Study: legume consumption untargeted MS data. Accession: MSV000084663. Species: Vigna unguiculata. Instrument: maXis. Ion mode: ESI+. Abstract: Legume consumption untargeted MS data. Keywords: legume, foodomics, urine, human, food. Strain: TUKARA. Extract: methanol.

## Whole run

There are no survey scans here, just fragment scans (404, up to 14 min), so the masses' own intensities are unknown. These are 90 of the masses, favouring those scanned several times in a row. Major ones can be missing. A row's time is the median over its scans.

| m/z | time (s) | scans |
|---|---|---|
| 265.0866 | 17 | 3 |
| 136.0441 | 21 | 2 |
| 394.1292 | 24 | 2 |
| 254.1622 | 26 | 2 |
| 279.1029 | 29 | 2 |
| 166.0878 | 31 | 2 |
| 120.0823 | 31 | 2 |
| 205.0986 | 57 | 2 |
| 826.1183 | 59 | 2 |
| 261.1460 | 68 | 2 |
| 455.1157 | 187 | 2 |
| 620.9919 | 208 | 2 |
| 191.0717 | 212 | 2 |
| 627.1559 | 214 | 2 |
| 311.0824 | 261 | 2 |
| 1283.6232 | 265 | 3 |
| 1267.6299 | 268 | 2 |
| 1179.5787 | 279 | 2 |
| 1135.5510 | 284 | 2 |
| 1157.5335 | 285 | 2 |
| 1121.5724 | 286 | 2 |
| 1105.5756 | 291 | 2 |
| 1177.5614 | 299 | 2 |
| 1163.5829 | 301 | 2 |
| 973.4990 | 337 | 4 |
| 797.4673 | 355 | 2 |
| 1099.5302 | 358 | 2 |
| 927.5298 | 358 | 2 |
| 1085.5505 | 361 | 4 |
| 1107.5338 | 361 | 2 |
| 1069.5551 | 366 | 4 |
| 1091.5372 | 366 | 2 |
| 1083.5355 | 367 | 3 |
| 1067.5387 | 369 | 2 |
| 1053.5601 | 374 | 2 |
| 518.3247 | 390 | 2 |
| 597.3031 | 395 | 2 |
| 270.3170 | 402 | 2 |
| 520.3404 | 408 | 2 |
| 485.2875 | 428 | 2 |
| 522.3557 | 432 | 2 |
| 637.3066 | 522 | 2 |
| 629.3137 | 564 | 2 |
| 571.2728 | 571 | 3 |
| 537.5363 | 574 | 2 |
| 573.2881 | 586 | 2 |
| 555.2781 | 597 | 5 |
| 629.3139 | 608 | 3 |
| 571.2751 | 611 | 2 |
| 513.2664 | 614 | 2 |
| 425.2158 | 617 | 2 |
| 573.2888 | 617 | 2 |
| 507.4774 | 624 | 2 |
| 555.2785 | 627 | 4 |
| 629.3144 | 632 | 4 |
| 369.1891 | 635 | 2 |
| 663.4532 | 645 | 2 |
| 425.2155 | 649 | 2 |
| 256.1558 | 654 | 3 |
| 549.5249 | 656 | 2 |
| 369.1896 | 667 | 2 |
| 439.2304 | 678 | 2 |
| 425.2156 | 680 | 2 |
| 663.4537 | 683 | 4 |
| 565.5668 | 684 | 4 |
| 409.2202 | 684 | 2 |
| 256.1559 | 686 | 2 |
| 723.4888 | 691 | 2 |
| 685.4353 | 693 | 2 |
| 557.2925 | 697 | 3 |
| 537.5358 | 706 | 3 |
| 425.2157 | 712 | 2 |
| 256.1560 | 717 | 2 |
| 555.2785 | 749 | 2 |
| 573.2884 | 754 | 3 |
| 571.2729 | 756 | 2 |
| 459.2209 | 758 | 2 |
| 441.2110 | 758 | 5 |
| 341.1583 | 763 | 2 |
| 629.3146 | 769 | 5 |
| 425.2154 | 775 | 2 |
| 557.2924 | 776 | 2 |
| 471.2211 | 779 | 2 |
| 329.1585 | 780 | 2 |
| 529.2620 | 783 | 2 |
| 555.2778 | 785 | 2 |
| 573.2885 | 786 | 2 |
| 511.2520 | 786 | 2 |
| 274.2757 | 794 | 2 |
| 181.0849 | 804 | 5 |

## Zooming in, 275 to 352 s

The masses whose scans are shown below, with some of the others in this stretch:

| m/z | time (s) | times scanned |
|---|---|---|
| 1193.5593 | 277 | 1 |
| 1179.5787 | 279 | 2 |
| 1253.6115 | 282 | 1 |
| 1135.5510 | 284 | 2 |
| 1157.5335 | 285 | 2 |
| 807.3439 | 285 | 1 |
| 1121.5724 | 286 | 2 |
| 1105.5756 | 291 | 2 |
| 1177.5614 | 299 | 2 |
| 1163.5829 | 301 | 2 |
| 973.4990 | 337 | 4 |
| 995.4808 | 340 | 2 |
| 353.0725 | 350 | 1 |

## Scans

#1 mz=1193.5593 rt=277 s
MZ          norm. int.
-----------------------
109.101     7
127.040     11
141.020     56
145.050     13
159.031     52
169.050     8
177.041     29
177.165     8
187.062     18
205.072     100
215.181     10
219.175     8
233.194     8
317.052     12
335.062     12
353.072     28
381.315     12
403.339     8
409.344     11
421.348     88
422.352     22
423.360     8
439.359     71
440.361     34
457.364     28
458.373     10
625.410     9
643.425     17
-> Ion C56H89O27+, likely [M+H]+ of C56H88O27; structure open. Estimated probability 0.85.
Assigned peaks:
439.359 = C30H47O2+
421.348 = C30H45O+
403.339 = C30H43+
317.052 = C12H13O10+
233.194 = C16H25O+
219.175 = C15H23O+
215.181 = C16H23+
205.072 = C8H13O6+
187.062 = C8H11O5+
177.165 = C13H21+
177.041 = C6H9O6+
169.050 = C8H9O4+
159.031 = C6H7O5+
145.050 = C6H9O4+
141.020 = C6H5O4+
127.040 = C6H7O3+
109.101 = C8H13+

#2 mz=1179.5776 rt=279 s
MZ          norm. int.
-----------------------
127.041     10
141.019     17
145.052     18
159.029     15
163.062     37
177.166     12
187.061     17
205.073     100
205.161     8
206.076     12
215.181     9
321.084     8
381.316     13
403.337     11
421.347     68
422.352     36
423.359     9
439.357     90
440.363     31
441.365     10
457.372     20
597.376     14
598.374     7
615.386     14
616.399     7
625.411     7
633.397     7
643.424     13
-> Ion C56H91O26+, likely [M+H]+ of C56H90O26; structure open. Estimated probability 0.94.
Assigned peaks:
457.372 = C30H49O3+
439.357 = C30H47O2+
421.347 = C30H45O+
403.337 = C30H43+
381.316 = C27H41O+
321.084 = C12H17O10+
215.181 = C16H23+
205.161 = C14H21O+
205.073 = C8H13O6+
187.061 = C8H11O5+
177.166 = C13H21+
163.062 = C6H11O5+
159.029 = C6H7O5+
145.052 = C6H9O4+
141.019 = C6H5O4+
127.041 = C6H7O3+

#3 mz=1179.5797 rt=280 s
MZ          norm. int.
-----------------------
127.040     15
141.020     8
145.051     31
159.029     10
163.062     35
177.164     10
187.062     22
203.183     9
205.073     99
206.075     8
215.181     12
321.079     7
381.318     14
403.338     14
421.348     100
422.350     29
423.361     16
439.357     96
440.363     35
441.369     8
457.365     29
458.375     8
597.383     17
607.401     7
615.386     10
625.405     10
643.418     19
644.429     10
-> Ion C56H91O26+, likely [M+H]+ of C56H90O26; structure open. Estimated probability 0.94.
Assigned peaks:
439.357 = C30H47O2+
421.348 = C30H45O+
403.338 = C30H43+
381.318 = C27H41O+
321.079 = C19H13O5+
215.181 = C16H23+
205.073 = C8H13O6+
203.183 = C15H23+
187.062 = C8H11O5+
177.164 = C13H21+
163.062 = C6H11O5+
159.029 = C6H7O5+
145.051 = C6H9O4+
141.020 = C6H5O4+
127.040 = C6H7O3+

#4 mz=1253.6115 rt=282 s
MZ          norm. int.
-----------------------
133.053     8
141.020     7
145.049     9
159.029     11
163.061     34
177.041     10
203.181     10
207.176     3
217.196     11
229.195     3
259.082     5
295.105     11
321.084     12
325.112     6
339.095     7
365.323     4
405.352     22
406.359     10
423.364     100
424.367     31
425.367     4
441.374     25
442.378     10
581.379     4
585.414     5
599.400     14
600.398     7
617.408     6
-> [M+H]+ of C59H96O28; a weak lead is CC1(C)CC(OC2OCC(O)C(O)C2OC2OC(CO)C(O)C(O)C2O)C2(C)CCC3(C)C(=CCC4C5(C)CCC(OC6OC(C(=O)O)C(O)C(O)C6OC6OC(CO)C(O)C(O)C6OC6OC(CO)C(O)C(O)C6O)C(C)(CO)C5CCC43C)C2C1 or something close to it. Estimated probability 0.51.
Assigned peaks:
441.374 = C30H49O2+
423.364 = C30H47O+
405.352 = C30H45+
339.095 = C12H19O11+
325.112 = C19H17O5+
321.084 = C12H17O10+
295.105 = C11H19O9+
259.082 = C11H15O7+
217.196 = C16H25+
203.181 = C15H23+
177.041 = C6H9O6+
163.061 = C6H11O5+
159.029 = C6H7O5+
141.020 = C6H5O4+
133.053 = C5H9O4+

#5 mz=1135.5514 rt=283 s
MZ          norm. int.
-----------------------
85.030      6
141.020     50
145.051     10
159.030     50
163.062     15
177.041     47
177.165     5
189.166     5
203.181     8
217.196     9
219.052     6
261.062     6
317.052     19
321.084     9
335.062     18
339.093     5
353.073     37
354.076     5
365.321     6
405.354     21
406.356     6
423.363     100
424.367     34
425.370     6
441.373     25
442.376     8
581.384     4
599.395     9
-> Ion C54H87O25+, likely [M+H]+ of C54H86O25; structure open. Estimated probability 0.98. Likely class: Prenol lipids.
Assigned peaks:
441.373 = C30H49O2+
423.363 = C30H47O+
405.354 = C30H45+
365.321 = C27H41+
321.084 = C12H17O10+
317.052 = C12H13O10+
261.062 = C10H13O8+
219.052 = C8H11O7+
217.196 = C16H25+
203.181 = C15H23+
189.166 = C14H21+
177.165 = C13H21+
177.041 = C6H9O6+
163.062 = C6H11O5+
159.030 = C6H7O5+
145.051 = C6H9O4+
141.020 = C6H5O4+
85.030 = C4H5O2+

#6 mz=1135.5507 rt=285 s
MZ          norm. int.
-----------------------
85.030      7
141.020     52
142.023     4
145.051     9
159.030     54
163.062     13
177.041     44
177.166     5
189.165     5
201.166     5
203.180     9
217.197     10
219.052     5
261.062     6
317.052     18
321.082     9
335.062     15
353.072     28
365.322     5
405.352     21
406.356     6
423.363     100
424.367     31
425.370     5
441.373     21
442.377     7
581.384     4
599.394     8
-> Ion C54H87O25+, likely [M+H]+ of C54H86O25; structure open. Estimated probability 0.98. Likely class: Prenol lipids.
Assigned peaks:
441.373 = C30H49O2+
423.363 = C30H47O+
405.352 = C30H45+
365.322 = C27H41+
317.052 = C12H13O10+
261.062 = C10H13O8+
219.052 = C8H11O7+
217.197 = C16H25+
203.180 = C15H23+
201.166 = C15H21+
189.165 = C14H21+
177.166 = C13H21+
177.041 = C6H9O6+
163.062 = C6H11O5+
159.030 = C6H7O5+
145.051 = C6H9O4+
141.020 = C6H5O4+
85.030 = C4H5O2+

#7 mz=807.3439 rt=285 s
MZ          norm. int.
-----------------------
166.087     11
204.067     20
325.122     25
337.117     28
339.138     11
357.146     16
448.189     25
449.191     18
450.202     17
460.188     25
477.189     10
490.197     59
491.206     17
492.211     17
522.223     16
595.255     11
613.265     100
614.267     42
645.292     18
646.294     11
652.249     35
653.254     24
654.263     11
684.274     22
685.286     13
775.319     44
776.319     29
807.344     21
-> Ion C41H51N4O13+, likely [M+H]+ of C41H50N4O13; structure open. Estimated probability 0.92. Likely class: Tetrapyrroles and derivatives.
Assigned peaks:
776.319 = C40H46N3O13+ loss of CH5N
684.274 = C35H42NO13+ loss of C6H9N3
654.263 = C34H40NO12+ loss of C7H11N3O
653.254 = C32H37N4O11+ loss of C9H14O2
652.249 = C34H38NO12+ loss of C7H13N3O
204.067 = C11H10NO3+
166.087 = C9H12NO2+
Ranked candidates for C41H50N4O13 [M+H]+:
C=CC1=C(C)C(Cc2[nH]c(C3c4[nH]c(Cc5[nH]c(C=O)c(C)c5CCOC5OC(CO)C(O)C(O)C5O)c(C)c4C(=O)C3C(=O)OC)c(CCC(=O)O)c2C)NC1=O: 50%
something else: 50%

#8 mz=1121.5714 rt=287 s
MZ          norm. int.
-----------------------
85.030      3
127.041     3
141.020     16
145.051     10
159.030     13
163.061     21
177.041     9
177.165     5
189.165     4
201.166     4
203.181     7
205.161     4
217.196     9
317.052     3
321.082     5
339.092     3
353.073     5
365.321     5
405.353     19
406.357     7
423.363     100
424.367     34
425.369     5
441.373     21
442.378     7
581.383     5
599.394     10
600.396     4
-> [M+H]+ of C54H88O24; a weak lead is Camellioside D, CC1(C)CCC2(CO)C(O)CC3(C)C(=CCC4C5(C)CCC(OC6OC(C(=O)O)C(O)C(OC7OC(CO)C(O)C(O)C7OC7OC(CO)C(O)C(O)C7O)C6OC6OC(CO)C(O)C(O)C6O)C(C)(C)C5CCC43C)C2C1 or something close to it. Estimated probability 0.52. Likely class: Prenol lipids.
Assigned peaks:
441.373 = C30H49O2+
423.363 = C30H47O+
405.353 = C30H45+
365.321 = C27H41+
217.196 = C16H25+
203.181 = C15H23+
201.166 = C15H21+
177.165 = C13H21+
177.041 = C6H9O6+
163.061 = C6H11O5+
159.030 = C6H7O5+
145.051 = C6H9O4+
141.020 = C6H5O4+
Ranked candidates for C54H88O24 [M+H]+:
Camellioside D, CC1(C)CCC2(CO)C(O)CC3(C)C(=CCC4C5(C)CCC(OC6OC(C(=O)O)C(O)C(OC7OC(CO)C(O)C(O)C7OC7OC(CO)C(O)C(O)C7O)C6OC6OC(CO)C(O)C(O)C6O)C(C)(C)C5CCC43C)C2C1: 7%
CC1(C)CC(OC2OC(CO)C(O)C(O)C2O)C2(C)CCC3(C)C(=CCC4C5(C)CCC(OC6OC(C(=O)O)C(O)C(O)C6OC6OC(CO)C(O)C(O)C6OC6OC(CO)C(O)C(O)C6O)C(C)(CO)C5CCC43C)C2C1 (in silico): 3%
something else: 90%

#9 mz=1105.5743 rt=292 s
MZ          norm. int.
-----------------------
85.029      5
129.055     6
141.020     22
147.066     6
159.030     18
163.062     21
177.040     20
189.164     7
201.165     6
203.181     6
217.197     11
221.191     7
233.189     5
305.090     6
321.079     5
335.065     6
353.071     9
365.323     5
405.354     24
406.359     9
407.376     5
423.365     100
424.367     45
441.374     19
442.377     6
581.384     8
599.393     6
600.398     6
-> Ion C54H89O23+, likely [M+H]+ of C54H88O23; structure open. Estimated probability 0.94. Likely class: Prenol lipids.
Assigned peaks:
441.374 = C30H49O2+
423.365 = C30H47O+
407.376 = C30H47+
405.354 = C30H45+
365.323 = C27H41+
335.065 = C12H15O11+
321.079 = C19H13O5+
305.090 = C12H17O9+
221.191 = C15H25O+
217.197 = C16H25+
203.181 = C15H23+
201.165 = C15H21+
189.164 = C14H21+
177.040 = C6H9O6+
163.062 = C6H11O5+
159.030 = C6H7O5+
147.066 = C6H11O4+
141.020 = C6H5O4+
129.055 = C6H9O3+
85.029 = C4H5O2+
Ranked candidates for C54H88O23 [M+H]+:
Primulic acid, CC1OC(OC2C(OC3CCC4(C)C(CCC5(C)C4CC=C4C6CC(C)(C)CCC6(CO)C(O)CC45C)C3(C)C)OC(C(=O)O)C(OC3OC(COC4OC(CO)C(O)C(O)C4O)C(O)C(O)C3O)C2O)C(O)C(O)C1O: 9%
CC1OC(OC2C(OC3OC(CO)C(O)C(O)C3OC3OC(CO)C(O)C(O)C3O)OC(C(=O)OC3CCC4(C)C(CCC5(C)C4CC=C4C6CC(C)(C)CCC6(CO)C(O)CC45C)C3(C)C)C(O)C2O)C(O)C(O)C1O: 7%
CC1OC(OC2C(OC3C(OC4C(OC5CCC6(C)C(CCC7(C)C6CC=C6C8CC(C)(C)CC(O)C8(C)CCC67C)C5(C)CO)OC(C(=O)O)C(O)C4O)OC(CO)C(O)C3O)OC(CO)C(O)C2O)C(O)C(O)C1O: 5%
Comploside II, CC1OC(OC2C(OC3C(OC4CCC5(C)C(CCC6(C)C5CC=C5C7CC(C)(C)CC(OC8OC(CO)C(O)C(O)C8O)C7(C)CCC56C)C4(C)CO)OC(C(=O)O)C(O)C3O)OC(CO)C(O)C2O)C(O)C(O)C1O: 5%
something else: 74%

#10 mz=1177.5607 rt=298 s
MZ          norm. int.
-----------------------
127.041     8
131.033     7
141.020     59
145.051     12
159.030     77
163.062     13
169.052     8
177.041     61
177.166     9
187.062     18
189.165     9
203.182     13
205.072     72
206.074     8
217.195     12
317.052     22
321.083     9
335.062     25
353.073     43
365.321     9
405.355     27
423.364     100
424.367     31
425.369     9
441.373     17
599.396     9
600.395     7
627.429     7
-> Ion C56H89O26+, likely [M+H]+ of C56H88O26; structure open. Estimated probability 0.75.
Assigned peaks:
441.373 = C30H49O2+
423.364 = C30H47O+
405.355 = C30H45+
365.321 = C27H41+
205.072 = C8H13O6+
203.182 = C15H23+
189.165 = C14H21+
187.062 = C8H11O5+
177.166 = C13H21+
177.041 = C6H9O6+
169.052 = C8H9O4+
163.062 = C6H11O5+
159.030 = C6H7O5+
145.051 = C6H9O4+
141.020 = C6H5O4+
127.041 = C6H7O3+

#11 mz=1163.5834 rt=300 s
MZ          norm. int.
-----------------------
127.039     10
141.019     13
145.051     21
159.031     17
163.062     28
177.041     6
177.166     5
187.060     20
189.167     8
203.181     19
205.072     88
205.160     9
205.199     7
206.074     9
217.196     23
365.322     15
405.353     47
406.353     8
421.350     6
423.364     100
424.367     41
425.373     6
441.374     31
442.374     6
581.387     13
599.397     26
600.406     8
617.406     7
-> Ion C56H91O25+, likely [M+H]+ of C56H90O25; structure open. Estimated probability 0.91.
Assigned peaks:
441.374 = C30H49O2+
423.364 = C30H47O+
421.350 = C30H45O+
405.353 = C30H45+
365.322 = C27H41+
217.196 = C16H25+
205.199 = C15H25+
205.160 = C14H21O+
205.072 = C8H13O6+
203.181 = C15H23+
189.167 = C14H21+
187.060 = C8H11O5+
177.166 = C13H21+
177.041 = C6H9O6+
163.062 = C6H11O5+
159.031 = C6H7O5+
145.051 = C6H9O4+
141.019 = C6H5O4+
127.039 = C6H7O3+

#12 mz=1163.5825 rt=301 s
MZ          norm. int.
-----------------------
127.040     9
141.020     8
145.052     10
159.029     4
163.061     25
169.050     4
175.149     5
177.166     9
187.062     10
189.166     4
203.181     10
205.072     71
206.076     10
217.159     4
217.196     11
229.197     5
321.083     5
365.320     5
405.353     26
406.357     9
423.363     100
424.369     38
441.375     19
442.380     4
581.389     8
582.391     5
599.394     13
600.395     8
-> Ion formula C56H91O25+; adduct and structure open. Estimated probability 1.00.
Assigned peaks:
441.375 = C30H49O2+
423.363 = C30H47O+
405.353 = C30H45+
229.197 = C17H25+
217.196 = C16H25+
217.159 = C15H21O+
205.072 = C8H13O6+
203.181 = C15H23+
189.166 = C14H21+
187.062 = C8H11O5+
177.166 = C13H21+
175.149 = C13H19+
169.050 = C8H9O4+
163.061 = C6H11O5+
159.029 = C6H7O5+
145.052 = C6H9O4+
141.020 = C6H5O4+
127.040 = C6H7O3+

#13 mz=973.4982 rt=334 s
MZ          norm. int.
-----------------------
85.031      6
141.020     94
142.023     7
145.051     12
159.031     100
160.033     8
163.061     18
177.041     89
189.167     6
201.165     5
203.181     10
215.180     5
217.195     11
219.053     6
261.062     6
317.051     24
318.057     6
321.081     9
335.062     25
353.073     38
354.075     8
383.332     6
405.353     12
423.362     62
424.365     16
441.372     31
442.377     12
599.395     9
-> Ion C48H77O20+, likely [M+H]+ of C48H76O20; structure open. Estimated probability 0.98.
Assigned peaks:
599.395 = C36H55O7+
441.372 = C30H49O2+
423.362 = C30H47O+
405.353 = C30H45+
383.332 = C27H43O+
321.081 = C19H13O5+
261.062 = C10H13O8+
219.053 = C8H11O7+
217.195 = C16H25+
215.180 = C16H23+
203.181 = C15H23+
201.165 = C15H21+
189.167 = C14H21+
177.041 = C6H9O6+
163.061 = C6H11O5+
159.031 = C6H7O5+
145.051 = C6H9O4+
141.020 = C6H5O4+
85.031 = C4H5O2+

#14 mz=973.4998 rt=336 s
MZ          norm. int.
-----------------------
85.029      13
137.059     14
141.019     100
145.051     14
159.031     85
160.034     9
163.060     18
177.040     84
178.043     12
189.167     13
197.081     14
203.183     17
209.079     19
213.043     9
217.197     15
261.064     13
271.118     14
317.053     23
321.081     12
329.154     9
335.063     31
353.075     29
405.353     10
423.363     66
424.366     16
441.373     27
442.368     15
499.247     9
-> Ion C48H77O20+, likely [M+H]+ of C48H76O20; structure open. Estimated probability 0.94.
Assigned peaks:
441.373 = C30H49O2+
423.363 = C30H47O+
405.353 = C30H45+
353.075 = C12H17O12+
335.063 = C12H15O11+
329.154 = C23H21O2+
321.081 = C19H13O5+
317.053 = C12H13O10+
271.118 = C13H19O6+
261.064 = C10H13O8+
217.197 = C16H25+
213.043 = C9H9O6+
203.183 = C15H23+
189.167 = C14H21+
177.040 = C6H9O6+
163.060 = C6H11O5+
159.031 = C6H7O5+
145.051 = C6H9O4+
141.019 = C6H5O4+
85.029 = C4H5O2+

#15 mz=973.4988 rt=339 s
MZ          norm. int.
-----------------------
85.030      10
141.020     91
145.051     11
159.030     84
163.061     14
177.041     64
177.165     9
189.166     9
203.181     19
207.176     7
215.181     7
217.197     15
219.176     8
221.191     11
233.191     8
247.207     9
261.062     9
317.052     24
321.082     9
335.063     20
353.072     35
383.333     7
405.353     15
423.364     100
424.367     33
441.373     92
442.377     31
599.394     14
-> Ion C48H77O20+, likely [M+H]+ of C48H76O20; structure open. Estimated probability 0.99.
Assigned peaks:
599.394 = C36H55O7+
441.373 = C30H49O2+
423.364 = C30H47O+
405.353 = C30H45+
383.333 = C27H43O+
317.052 = C12H13O10+
261.062 = C10H13O8+
247.207 = C17H27O+
233.191 = C16H25O+
221.191 = C15H25O+
219.176 = C15H23O+
217.197 = C16H25+
215.181 = C16H23+
207.176 = C14H23O+
203.181 = C15H23+
189.166 = C14H21+
177.165 = C13H21+
177.041 = C6H9O6+
163.061 = C6H11O5+
159.030 = C6H7O5+
145.051 = C6H9O4+
141.020 = C6H5O4+
85.030 = C4H5O2+

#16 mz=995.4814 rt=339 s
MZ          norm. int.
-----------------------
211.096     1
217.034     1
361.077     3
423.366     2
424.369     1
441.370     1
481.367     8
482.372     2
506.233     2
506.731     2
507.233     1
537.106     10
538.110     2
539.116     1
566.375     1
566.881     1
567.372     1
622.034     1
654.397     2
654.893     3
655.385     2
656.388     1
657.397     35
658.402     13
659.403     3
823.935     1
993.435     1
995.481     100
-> Comes out with scan 13, and the two masses fit one molecule, C48H76O20, as [M+H]+ there and [M+Na]+ here. That would make the ion C48H76NaO20+.
Assigned peaks:
481.367 = C30H50NaO3+
441.370 = C28H50NaO2+

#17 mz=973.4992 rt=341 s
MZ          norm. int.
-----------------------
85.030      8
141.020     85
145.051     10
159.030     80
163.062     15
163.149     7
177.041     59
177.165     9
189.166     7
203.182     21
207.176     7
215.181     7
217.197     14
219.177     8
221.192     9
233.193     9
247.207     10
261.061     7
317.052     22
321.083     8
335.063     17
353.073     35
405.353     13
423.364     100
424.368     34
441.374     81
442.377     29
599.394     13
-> Ion C48H77O20+, likely [M+H]+ of C48H76O20; structure open. Estimated probability 0.99.
Assigned peaks:
599.394 = C36H55O7+
441.374 = C30H49O2+
423.364 = C30H47O+
405.353 = C30H45+
261.061 = C10H13O8+
247.207 = C17H27O+
233.193 = C16H25O+
221.192 = C15H25O+
219.177 = C15H23O+
217.197 = C16H25+
215.181 = C16H23+
207.176 = C14H23O+
203.182 = C15H23+
189.166 = C14H21+
177.165 = C13H21+
177.041 = C6H9O6+
163.149 = C12H19+
163.062 = C6H11O5+
159.030 = C6H7O5+
145.051 = C6H9O4+
141.020 = C6H5O4+
85.030 = C4H5O2+

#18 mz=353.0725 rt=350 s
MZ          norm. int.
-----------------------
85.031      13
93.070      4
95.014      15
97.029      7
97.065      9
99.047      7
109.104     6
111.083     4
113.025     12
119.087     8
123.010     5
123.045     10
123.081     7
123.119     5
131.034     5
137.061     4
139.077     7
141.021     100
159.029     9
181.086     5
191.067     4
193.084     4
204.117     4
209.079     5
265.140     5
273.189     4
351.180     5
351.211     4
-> Ion C12H17O12+, likely [M+H]+ of C12H16O12; structure open. Estimated probability 0.76.
Assigned peaks:
159.029 = C6H7O5+ loss of C6H10O7
141.021 = C6H5O4+
139.077 = C8H11O2+
131.034 = C5H7O4+
119.087 = C9H11+
113.025 = C5H5O3+
99.047 = C5H7O2+
97.065 = C6H9O+
97.029 = C5H5O2+
95.014 = C5H3O2+
93.070 = C7H9+
85.031 = C4H5O2+

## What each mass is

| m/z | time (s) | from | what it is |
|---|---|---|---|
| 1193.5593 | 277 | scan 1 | probably C56H88O27 [M+H]+ |
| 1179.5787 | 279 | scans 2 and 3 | probably C56H90O26 [M+H]+ |
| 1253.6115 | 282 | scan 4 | tentatively CC1(C)CC(OC2OCC(O)C(O)C2OC2OC(CO)C(O)C(O)C2O)C2(C)CCC3(C)C(=CCC4C5(C)CCC(OC6OC(C(=O)O)C(O)C(O)C6OC6OC(CO)C(O)C(O)C6OC6OC(CO)C(O)C(O)C6O)C(C)(CO)C5CCC43C)C2C1 or an isomer, C59H96O28 [M+H]+ |
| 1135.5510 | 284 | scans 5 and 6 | probably C54H86O25 [M+H]+ |
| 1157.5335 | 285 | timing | probably [M+Na]+ of the molecule that gives 1135.5510 (C54H86O25) |
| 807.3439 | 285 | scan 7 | probably C41H50N4O13 [M+H]+ |
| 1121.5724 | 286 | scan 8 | tentatively Camellioside D or an isomer, C54H88O24 [M+H]+ |
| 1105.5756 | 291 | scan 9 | probably C54H88O23 [M+H]+ |
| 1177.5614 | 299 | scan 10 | probably C56H88O26 [M+H]+ |
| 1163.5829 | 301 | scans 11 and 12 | probably C56H90O25 [M+H]+ |
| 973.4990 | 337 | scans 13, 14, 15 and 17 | probably C48H76O20 [M+H]+ |
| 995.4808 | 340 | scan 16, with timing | probably [M+Na]+ of the molecule that gives 973.4990 (C48H76O20) |
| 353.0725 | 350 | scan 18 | probably C12H16O12 [M+H]+ |

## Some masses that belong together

- At 284 s, 2 masses probably come from one molecule, C54H86O25: 1135.5510 [M+H]+ and 1157.5335 [M+Na]+.
- At 337 s, 2 masses probably come from one molecule, C48H76O20: 973.4990 [M+H]+ and 995.4808 [M+Na]+.